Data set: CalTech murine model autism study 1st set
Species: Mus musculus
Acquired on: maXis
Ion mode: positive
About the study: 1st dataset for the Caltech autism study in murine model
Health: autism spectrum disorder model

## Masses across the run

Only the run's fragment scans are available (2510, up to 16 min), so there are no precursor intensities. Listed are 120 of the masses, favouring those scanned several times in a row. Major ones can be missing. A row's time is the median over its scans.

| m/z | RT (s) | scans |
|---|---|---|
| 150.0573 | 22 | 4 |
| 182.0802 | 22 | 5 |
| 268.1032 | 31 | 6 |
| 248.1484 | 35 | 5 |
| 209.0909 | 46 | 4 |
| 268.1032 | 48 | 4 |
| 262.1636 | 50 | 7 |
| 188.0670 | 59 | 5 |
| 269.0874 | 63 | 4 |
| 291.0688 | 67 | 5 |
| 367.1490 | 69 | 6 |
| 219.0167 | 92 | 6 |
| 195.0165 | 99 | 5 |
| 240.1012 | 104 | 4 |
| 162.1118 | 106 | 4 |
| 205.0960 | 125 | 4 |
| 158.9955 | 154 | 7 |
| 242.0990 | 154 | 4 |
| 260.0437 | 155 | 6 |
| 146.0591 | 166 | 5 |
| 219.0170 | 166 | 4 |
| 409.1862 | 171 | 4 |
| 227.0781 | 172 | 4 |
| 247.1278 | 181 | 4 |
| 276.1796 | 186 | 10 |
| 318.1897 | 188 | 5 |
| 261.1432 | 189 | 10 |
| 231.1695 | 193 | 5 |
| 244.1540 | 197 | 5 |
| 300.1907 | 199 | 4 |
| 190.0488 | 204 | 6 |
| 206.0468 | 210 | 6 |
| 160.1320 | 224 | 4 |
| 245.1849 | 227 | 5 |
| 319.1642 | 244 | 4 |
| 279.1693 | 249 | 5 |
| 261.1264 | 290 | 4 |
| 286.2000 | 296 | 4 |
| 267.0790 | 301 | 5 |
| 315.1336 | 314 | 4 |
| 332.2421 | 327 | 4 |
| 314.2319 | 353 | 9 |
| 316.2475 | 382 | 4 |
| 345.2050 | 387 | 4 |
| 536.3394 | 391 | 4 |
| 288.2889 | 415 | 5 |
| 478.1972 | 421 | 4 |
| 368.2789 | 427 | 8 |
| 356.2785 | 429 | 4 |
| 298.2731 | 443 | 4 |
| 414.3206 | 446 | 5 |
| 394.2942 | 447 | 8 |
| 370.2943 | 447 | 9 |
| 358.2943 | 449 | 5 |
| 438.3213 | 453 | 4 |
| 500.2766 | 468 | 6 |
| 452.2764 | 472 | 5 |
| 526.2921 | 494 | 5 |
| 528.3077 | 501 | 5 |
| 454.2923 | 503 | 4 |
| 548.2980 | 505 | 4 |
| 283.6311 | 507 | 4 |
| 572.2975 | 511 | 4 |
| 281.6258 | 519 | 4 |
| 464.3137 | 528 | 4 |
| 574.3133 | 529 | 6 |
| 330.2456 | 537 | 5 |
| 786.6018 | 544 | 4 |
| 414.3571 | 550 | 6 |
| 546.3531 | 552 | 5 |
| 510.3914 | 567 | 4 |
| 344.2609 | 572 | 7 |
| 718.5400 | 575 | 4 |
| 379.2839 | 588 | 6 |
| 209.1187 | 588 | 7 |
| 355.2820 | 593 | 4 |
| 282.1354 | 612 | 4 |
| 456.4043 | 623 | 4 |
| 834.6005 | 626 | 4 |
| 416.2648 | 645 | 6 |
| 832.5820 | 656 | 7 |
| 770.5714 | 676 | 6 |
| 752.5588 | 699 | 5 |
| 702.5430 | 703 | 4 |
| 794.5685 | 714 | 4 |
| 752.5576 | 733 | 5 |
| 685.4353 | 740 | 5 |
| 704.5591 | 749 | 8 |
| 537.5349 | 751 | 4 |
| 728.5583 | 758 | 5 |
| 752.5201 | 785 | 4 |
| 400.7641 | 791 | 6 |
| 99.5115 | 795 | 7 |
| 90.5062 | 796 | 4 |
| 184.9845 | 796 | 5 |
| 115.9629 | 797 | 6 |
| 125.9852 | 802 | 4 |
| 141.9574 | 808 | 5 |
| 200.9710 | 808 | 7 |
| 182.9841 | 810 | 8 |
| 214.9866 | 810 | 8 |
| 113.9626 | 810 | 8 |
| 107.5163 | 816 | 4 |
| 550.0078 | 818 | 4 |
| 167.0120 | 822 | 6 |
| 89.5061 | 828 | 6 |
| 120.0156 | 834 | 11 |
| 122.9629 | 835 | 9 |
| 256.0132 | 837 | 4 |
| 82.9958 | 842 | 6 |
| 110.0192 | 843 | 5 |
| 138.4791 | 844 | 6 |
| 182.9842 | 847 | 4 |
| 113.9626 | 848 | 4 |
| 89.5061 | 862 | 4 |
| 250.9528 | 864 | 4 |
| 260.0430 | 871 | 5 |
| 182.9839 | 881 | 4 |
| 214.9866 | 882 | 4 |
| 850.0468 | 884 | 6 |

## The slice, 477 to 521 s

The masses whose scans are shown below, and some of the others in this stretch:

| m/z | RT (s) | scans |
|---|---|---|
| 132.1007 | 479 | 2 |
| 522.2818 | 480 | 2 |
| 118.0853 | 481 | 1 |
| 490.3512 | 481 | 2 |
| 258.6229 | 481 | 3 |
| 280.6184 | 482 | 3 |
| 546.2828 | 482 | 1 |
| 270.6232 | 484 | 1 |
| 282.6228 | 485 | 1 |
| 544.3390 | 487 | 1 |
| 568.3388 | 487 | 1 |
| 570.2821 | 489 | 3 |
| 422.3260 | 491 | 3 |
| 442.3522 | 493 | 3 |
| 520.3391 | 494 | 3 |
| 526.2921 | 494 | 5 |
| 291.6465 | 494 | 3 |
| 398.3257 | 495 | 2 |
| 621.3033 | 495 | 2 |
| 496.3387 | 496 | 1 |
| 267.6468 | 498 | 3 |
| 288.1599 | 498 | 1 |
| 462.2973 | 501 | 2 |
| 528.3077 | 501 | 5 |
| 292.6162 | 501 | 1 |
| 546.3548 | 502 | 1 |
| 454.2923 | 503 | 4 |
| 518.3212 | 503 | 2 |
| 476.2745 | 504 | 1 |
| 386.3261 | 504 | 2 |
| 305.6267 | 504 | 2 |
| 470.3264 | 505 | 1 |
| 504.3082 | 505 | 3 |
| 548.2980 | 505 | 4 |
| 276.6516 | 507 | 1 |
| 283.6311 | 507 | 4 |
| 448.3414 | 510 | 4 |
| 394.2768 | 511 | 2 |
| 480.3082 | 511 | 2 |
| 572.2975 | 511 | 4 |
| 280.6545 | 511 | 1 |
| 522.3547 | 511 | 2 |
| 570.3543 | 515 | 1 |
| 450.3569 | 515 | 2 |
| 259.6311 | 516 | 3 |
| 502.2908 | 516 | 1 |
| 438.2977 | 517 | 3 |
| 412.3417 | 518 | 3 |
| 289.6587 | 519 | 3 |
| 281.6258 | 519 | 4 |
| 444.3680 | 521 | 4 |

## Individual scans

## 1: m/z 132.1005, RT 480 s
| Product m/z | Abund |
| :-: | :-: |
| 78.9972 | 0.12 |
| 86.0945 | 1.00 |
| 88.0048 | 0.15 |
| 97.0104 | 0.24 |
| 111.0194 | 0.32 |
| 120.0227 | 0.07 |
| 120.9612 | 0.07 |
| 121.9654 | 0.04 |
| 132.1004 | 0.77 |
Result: Precursor loses CH2O2 to 86.0945. Best ion formula, uncertain: C6H14NO2+. This scan alone may not settle the call.

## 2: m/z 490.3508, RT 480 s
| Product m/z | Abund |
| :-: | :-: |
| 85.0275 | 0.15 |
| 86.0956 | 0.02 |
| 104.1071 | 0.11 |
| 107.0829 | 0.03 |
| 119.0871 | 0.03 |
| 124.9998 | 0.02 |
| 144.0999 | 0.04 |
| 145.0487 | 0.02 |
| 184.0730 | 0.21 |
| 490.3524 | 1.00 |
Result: By mass alone: 104.1071 C5H14NO+, 86.0956 C5H12N+, 85.0275 C4H5O2+. Possible markers: 104.1071 (choline).

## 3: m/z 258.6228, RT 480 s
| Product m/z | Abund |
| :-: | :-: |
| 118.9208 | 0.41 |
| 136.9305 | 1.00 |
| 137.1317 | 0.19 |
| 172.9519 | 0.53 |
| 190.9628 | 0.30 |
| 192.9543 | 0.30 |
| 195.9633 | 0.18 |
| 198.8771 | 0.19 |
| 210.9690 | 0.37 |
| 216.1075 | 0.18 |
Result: Likely inorganic or metal-containing ion. This scan alone may not settle the call. (p = 0.77)

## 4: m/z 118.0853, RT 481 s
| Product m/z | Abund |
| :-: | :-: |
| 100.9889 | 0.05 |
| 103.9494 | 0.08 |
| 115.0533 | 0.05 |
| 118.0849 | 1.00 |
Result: Best ion formula, uncertain: C5H12NO2+.

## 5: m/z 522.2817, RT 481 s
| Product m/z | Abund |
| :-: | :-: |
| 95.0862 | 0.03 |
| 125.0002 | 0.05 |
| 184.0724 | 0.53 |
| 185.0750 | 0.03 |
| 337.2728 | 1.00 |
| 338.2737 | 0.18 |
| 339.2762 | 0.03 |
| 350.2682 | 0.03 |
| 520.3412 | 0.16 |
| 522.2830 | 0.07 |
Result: Assigned ions: 337.2728 C21H37O3+, 184.0724 C5H15NO4P+, 125.0002 C2H6O4P+. A weak lead: LPS 18:2, C24H44NO9P, [M+H]+. (p = 0.56)

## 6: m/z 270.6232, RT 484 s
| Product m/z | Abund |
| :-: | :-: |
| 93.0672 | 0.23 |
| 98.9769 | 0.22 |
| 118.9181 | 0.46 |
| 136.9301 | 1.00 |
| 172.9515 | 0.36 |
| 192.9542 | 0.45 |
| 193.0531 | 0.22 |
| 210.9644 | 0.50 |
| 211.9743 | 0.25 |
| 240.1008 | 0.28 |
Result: Likely inorganic or metal-containing ion. This scan alone may not settle the call. (p = 0.64)

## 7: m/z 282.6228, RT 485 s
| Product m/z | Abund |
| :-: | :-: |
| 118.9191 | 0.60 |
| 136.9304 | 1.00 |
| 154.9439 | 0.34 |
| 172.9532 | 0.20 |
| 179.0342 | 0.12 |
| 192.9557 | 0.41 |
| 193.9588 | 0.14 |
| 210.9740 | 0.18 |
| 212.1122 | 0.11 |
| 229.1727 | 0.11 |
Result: Likely inorganic or metal-containing ion. This scan alone may not settle the call. (p = 0.76)

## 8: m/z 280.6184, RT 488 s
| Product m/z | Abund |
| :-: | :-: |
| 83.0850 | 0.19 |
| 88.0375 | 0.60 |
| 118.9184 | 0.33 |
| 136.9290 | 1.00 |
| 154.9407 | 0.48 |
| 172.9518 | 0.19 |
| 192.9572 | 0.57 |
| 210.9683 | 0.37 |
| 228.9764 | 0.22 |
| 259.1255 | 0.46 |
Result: Likely inorganic or metal-containing ion. (p = 0.80)

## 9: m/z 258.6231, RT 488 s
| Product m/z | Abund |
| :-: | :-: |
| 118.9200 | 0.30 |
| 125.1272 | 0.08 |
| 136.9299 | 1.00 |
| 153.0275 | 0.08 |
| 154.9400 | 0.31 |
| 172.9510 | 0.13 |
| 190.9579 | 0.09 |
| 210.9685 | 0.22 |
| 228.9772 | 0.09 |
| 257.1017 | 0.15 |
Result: Likely inorganic or metal-containing ion. (p = 0.80)

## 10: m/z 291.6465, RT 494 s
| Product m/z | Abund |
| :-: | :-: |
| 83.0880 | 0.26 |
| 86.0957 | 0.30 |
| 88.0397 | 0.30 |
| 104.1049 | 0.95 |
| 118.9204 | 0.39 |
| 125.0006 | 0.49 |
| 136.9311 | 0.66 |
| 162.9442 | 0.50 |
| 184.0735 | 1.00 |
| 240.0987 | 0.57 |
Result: By mass alone: 88.0397 C3H6NO2+, 86.0957 C5H12N+.

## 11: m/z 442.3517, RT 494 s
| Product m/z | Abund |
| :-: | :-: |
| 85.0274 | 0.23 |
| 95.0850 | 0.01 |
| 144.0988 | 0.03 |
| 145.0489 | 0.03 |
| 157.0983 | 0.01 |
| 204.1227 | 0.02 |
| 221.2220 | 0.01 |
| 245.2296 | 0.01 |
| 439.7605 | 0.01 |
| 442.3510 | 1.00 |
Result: Best ion formula, uncertain: C25H48NO5+. (p = 0.81) Class: Fatty Acyls.

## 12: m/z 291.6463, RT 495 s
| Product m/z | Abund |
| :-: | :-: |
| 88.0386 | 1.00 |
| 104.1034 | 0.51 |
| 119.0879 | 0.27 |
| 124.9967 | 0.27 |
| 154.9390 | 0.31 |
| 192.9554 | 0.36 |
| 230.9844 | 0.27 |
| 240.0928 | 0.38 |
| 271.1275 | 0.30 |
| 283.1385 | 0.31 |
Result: By mass alone: 88.0386 C3H6NO2+.

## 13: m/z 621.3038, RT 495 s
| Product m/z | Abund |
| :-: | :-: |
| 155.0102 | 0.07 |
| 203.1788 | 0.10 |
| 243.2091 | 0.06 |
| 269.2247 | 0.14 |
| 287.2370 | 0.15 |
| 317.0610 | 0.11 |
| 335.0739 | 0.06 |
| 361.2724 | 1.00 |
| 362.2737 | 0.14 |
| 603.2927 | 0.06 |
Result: Assigned ions: 361.2724 C23H37O3+, 317.0610 C9H18O10P+, 287.2370 C20H31O+, 269.2247 C20H29+, 203.1788 C15H23+, 155.0102 C3H8O5P+. Probably LPI 20:4, C29H49O12P, as [M+H]+. (p = 0.87)

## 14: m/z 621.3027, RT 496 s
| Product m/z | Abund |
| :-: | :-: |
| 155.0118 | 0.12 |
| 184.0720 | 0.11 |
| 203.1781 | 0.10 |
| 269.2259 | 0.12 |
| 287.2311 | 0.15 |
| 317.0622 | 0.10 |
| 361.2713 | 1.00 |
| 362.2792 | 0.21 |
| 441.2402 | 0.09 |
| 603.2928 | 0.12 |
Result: Precursor loses H2O to 603.2928. Probably LPI 20:4, C29H49O12P, as [M+H]+. (p = 0.83)

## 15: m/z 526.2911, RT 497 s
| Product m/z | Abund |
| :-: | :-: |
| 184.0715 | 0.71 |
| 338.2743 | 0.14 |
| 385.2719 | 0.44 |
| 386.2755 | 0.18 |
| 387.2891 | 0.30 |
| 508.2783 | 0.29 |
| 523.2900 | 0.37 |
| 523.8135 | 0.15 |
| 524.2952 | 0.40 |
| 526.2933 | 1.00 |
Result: Precursor loses H2O to 508.2783, C2H8NO4P to 385.2719.

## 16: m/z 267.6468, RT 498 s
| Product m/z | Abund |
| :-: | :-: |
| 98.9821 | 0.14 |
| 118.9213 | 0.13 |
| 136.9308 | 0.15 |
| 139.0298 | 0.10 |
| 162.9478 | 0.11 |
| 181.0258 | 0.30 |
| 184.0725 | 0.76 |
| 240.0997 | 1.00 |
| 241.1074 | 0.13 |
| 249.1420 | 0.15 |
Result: No annotation.

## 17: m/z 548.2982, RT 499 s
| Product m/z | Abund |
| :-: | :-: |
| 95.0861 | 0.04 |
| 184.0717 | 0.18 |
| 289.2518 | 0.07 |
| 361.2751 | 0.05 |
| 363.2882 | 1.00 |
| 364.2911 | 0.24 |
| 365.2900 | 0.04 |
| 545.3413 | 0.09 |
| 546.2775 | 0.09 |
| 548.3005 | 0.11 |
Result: A weak lead: LPS 20:3, C26H46NO9P, [M+H]+. (p = 0.54)

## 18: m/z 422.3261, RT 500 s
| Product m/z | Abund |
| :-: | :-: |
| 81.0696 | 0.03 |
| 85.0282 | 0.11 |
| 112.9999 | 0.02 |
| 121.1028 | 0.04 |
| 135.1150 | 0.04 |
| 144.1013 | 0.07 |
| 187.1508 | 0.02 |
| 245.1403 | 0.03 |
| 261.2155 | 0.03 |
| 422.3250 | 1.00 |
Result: Fragment formulas: 144.1013 C7H14NO2+, 135.1150 C10H15+, 85.0282 C4H5O2+. Best ion formula, uncertain: C25H44NO4+.

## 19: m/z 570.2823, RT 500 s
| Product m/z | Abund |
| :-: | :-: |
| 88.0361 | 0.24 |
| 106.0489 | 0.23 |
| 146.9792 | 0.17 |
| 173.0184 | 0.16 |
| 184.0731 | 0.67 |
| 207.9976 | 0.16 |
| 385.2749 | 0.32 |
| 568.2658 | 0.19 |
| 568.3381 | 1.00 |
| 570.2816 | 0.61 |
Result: The ion is C26H46NNaO9P+. (p = 0.93) Class: Glycerophospholipids. Another ion of the same compound would help confirm this.

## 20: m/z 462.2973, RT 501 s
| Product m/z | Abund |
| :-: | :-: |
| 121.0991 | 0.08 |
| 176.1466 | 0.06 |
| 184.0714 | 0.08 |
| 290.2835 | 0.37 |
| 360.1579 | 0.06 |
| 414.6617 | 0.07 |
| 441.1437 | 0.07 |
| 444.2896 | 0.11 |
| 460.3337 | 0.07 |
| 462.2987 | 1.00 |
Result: Best ion formula, uncertain: C23H45NO6P+. This scan alone may not settle the call.

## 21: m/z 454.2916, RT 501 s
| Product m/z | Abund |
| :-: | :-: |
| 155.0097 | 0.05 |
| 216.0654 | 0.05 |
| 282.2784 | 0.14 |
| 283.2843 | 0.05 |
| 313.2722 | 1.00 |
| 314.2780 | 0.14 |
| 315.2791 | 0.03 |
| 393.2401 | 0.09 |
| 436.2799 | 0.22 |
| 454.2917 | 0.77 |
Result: Assigned product ions: 436.2799 C21H43NO6P+, 393.2401 C19H38O6P+, 313.2722 C19H37O3+, 282.2784 C18H36NO+. [M+H]+ of LPE 16:0, C21H44NO7P (rule-based lipid annotation). The spectrum gives chain length, not branching or attachment site.

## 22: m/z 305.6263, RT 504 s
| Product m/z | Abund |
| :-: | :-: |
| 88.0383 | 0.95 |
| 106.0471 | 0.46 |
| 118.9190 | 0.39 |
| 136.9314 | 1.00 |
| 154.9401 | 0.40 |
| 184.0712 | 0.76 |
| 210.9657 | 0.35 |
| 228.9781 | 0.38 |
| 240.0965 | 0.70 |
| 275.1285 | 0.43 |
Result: By mass alone: 88.0383 C3H6NO2+.

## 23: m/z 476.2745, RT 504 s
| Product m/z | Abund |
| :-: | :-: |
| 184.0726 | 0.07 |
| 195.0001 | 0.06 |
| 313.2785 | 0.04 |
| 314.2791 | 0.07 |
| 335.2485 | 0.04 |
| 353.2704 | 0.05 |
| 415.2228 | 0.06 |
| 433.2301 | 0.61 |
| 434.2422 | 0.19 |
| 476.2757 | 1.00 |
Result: Comes out with scan 21, and the two masses fit one molecule, C21H44NO7P, as [M+H]+ there and [M+Na]+ here. The ion is then C21H44NNaO7P+.

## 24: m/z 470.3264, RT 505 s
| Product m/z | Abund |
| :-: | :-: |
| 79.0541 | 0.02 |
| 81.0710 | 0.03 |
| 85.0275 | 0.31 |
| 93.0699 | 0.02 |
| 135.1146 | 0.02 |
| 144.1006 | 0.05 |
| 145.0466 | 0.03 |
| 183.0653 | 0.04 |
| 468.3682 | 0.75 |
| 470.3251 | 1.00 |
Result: Best ion formula, uncertain: C27H45NNaO4+. Another ion of the same compound would help confirm this.

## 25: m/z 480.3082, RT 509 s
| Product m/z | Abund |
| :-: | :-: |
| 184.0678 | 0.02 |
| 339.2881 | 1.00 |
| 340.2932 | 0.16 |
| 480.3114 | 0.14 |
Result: lysophosphatidylethanolamine; LPE 18:1; C23H46NO7P; [M+H]+.

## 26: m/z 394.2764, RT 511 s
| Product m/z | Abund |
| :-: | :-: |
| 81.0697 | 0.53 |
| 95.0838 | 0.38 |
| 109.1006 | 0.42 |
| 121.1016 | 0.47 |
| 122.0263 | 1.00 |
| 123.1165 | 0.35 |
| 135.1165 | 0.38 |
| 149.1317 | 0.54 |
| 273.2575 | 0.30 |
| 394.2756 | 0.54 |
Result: Tentatively S-geranylgeranyl-cysteine, CC(C)=CCCC(C)=CCCC(C)=CCCC(C)=CCSCC(N)C(=O)O or a related isomer (C23H39NO2S, [M+H]+). (p = 0.51). Class: Prenol lipids.
Structure candidates for C23H39NO2S [M+H]+, most likely first: 0.43 S-geranylgeranyl-cysteine, CC(C)=CCCC(C)=CCCC(C)=CCCC(C)=CCSCC(N)C(=O)O | 0.06 CC(C)=CCCC(C)=CCC(C=C(C)CCC=C(C)C)SCC(N)C(=O)O | 0.05 CC(C)=CCCC(C)=CCCC(C)=CCCC(C)=CCNC(CS)C(=O)O | 0.03 CC(C)=CCCC(C)=CCCC(C)=CCCC(C)=CCOC(=O)C(N)CS | 0.43 not listed

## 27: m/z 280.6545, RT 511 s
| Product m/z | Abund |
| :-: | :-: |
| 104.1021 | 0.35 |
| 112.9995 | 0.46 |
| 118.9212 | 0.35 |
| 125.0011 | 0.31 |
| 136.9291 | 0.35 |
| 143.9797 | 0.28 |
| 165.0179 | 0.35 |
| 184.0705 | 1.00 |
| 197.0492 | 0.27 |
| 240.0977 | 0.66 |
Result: Likely inorganic or metal-containing ion. This scan alone may not settle the call. (p = 0.72)

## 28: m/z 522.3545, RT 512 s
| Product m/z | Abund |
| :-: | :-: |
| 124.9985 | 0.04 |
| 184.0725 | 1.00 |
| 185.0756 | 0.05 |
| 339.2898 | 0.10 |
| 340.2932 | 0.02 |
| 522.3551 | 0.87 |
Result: Fragments: 184.0725 C5H15NO4P+, 124.9985 C2H6O4P+. The ion is C26H53NO7P+. (p = 1.00) Class: Glycerophospholipids.

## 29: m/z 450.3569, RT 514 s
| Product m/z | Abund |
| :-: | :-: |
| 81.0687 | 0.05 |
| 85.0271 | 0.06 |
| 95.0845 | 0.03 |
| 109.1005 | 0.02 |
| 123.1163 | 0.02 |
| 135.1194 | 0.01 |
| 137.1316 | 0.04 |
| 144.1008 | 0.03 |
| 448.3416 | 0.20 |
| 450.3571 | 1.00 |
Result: Best ion formula, uncertain: C27H48NO4+. (p = 0.83)

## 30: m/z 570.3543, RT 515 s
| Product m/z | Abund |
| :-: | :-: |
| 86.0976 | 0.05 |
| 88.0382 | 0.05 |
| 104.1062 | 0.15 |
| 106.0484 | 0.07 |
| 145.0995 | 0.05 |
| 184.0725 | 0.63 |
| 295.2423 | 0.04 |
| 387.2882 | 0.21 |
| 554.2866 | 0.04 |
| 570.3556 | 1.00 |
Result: Fragment formulas: 387.2882 C25H39O3+, 184.0725 C5H15NO4P+, 145.0995 C11H13+, 106.0484 C3H8NO3+, 104.1062 C5H14NO+, 88.0382 C3H6NO2+. Fragments are those of a lysophosphatidylcholine. Mass fits LPC 22:5, C30H52NO7P, as [M+H]+.

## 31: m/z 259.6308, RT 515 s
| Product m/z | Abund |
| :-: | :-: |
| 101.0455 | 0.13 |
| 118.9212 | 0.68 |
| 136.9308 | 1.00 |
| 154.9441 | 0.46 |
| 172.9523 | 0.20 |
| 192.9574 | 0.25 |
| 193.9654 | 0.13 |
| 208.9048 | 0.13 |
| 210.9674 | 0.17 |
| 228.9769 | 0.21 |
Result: Likely inorganic or metal-containing ion. This scan alone may not settle the call. (p = 0.78)

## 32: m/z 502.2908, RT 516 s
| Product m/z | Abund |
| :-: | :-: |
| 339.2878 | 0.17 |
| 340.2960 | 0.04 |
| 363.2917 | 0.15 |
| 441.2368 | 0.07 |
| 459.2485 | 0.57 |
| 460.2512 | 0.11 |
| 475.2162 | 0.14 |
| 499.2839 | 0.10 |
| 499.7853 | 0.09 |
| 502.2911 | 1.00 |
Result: Comes out with scan 25, and the two masses fit one molecule, C23H46NO7P, as [M+H]+ there and [M+Na]+ here. So this ion is probably C23H46NNaO7P+.

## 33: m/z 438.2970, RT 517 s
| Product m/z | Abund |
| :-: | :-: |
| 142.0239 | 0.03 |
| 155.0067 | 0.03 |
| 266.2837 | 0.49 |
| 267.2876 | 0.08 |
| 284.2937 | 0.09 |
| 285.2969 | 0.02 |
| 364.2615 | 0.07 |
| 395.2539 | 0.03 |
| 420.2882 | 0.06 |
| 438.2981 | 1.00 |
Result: Assigned product ions: 364.2615 C18H39NO4P+, 284.2937 C18H38NO+, 266.2837 C18H36N+. [M+H]+ of C21H44NO6P. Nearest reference: LPE O-16:1; the fit is partial. Double-bond position and branching are not determined. (ether lysophosphatidylethanolamine)

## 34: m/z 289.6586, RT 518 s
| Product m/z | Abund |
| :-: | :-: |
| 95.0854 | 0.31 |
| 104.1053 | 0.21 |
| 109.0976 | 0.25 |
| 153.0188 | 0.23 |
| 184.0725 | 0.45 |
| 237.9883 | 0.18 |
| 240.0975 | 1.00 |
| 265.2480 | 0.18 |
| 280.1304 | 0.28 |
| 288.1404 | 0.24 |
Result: No confident match or formula.

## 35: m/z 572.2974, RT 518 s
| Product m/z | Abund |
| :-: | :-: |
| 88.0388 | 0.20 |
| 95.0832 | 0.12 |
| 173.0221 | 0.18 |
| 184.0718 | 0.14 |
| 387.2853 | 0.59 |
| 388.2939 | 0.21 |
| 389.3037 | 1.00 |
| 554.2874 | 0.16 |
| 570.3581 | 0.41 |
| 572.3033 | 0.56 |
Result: Precursor loses H2O to 554.2874. By mass alone: 88.0388 C3H6NO2+.

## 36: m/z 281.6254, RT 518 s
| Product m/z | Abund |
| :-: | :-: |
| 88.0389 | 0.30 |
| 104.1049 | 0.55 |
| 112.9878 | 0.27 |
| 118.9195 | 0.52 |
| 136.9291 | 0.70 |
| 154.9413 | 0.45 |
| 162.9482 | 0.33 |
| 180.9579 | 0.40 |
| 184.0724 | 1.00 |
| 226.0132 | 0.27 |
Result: Not annotated.

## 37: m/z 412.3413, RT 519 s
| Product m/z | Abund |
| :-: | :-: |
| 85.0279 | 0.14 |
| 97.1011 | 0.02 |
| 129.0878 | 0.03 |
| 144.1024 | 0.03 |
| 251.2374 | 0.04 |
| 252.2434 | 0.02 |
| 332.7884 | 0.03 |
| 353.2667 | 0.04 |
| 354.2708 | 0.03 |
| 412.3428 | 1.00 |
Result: Level 3: CAR 17:1 | C24H45NO4 | [M+H]+.

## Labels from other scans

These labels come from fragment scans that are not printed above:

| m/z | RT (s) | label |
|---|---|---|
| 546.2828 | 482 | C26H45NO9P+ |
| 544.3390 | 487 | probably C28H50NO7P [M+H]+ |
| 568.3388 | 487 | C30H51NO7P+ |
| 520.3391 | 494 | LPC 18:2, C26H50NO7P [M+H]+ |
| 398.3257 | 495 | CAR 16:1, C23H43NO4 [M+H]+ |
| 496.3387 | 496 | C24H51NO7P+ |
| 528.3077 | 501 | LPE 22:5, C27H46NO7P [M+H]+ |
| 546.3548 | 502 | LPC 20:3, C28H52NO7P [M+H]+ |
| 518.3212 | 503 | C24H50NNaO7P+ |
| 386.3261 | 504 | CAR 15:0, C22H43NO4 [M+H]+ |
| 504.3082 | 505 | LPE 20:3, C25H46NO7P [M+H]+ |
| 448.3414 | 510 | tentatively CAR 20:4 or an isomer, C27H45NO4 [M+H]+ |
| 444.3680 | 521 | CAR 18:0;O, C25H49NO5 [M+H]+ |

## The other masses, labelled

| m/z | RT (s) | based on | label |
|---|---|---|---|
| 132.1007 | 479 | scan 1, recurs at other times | tentatively C6H14NO2+ (perhaps background, or a peak's tail) |
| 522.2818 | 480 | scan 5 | tentatively LPS 18:2, C24H44NO9P [M+H]+ |
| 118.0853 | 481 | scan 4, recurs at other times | tentatively C5H12NO2+ (perhaps background, or a peak's tail) |
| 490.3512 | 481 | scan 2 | not assigned |
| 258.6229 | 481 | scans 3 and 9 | probably an inorganic or metal-containing ion |
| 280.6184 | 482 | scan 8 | probably an inorganic or metal-containing ion |
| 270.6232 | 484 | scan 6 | probably an inorganic or metal-containing ion |
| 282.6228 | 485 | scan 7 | probably an inorganic or metal-containing ion |
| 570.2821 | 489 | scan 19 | probably C26H46NNaO9P+ |
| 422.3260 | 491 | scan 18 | tentatively C25H44NO4+ |
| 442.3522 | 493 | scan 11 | tentatively C25H48NO5+ |
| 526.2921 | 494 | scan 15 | not assigned |
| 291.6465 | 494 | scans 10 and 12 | not assigned |
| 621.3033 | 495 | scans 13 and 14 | likely LPI 20:4, C29H49O12P [M+H]+ |
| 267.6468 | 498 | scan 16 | not assigned |
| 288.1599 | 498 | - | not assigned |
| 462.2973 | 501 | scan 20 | tentatively C23H45NO6P+ |
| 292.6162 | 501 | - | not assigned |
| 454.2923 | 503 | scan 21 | LPE 16:0, C21H44NO7P [M+H]+ |
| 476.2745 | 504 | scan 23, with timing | probably [M+Na]+ of the molecule that gives 454.2923 (LPE 16:0) |
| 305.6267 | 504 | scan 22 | not assigned |
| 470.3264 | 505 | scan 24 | tentatively C27H45NNaO4+ |
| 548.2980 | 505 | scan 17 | tentatively LPS 20:3, C26H46NO9P [M+H]+ |
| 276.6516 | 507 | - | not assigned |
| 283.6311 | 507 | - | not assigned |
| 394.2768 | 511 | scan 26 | tentatively S-geranylgeranyl-cysteine or an isomer, C23H39NO2S [M+H]+ |
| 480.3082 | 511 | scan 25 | LPE 18:1, C23H46NO7P [M+H]+ |
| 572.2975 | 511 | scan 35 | not assigned |
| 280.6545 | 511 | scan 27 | probably an inorganic or metal-containing ion |
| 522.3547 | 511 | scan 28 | C26H53NO7P+ |
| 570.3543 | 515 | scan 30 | LPC 22:5, C30H52NO7P [M+H]+ |
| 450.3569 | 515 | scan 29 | tentatively C27H48NO4+ |
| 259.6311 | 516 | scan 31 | probably an inorganic or metal-containing ion |
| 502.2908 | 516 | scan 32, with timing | probably [M+Na]+ of the molecule that gives 480.3082 (LPE 18:1) |
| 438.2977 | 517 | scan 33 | tentatively LPE O-16:1 or an isomer, C21H44NO6P [M+H]+ |
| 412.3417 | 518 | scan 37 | CAR 17:1, C24H45NO4 [M+H]+ |
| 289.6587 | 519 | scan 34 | not assigned |
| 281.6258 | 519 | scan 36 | not assigned |

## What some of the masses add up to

- At 503 s, 2 masses probably come from one molecule, LPE 16:0 (C21H44NO7P): 454.2923 [M+H]+ and 476.2745 [M+Na]+.
- At 511 s, 2 masses probably come from one molecule, LPE 18:1 (C23H46NO7P): 480.3082 [M+H]+ and 502.2908 [M+Na]+.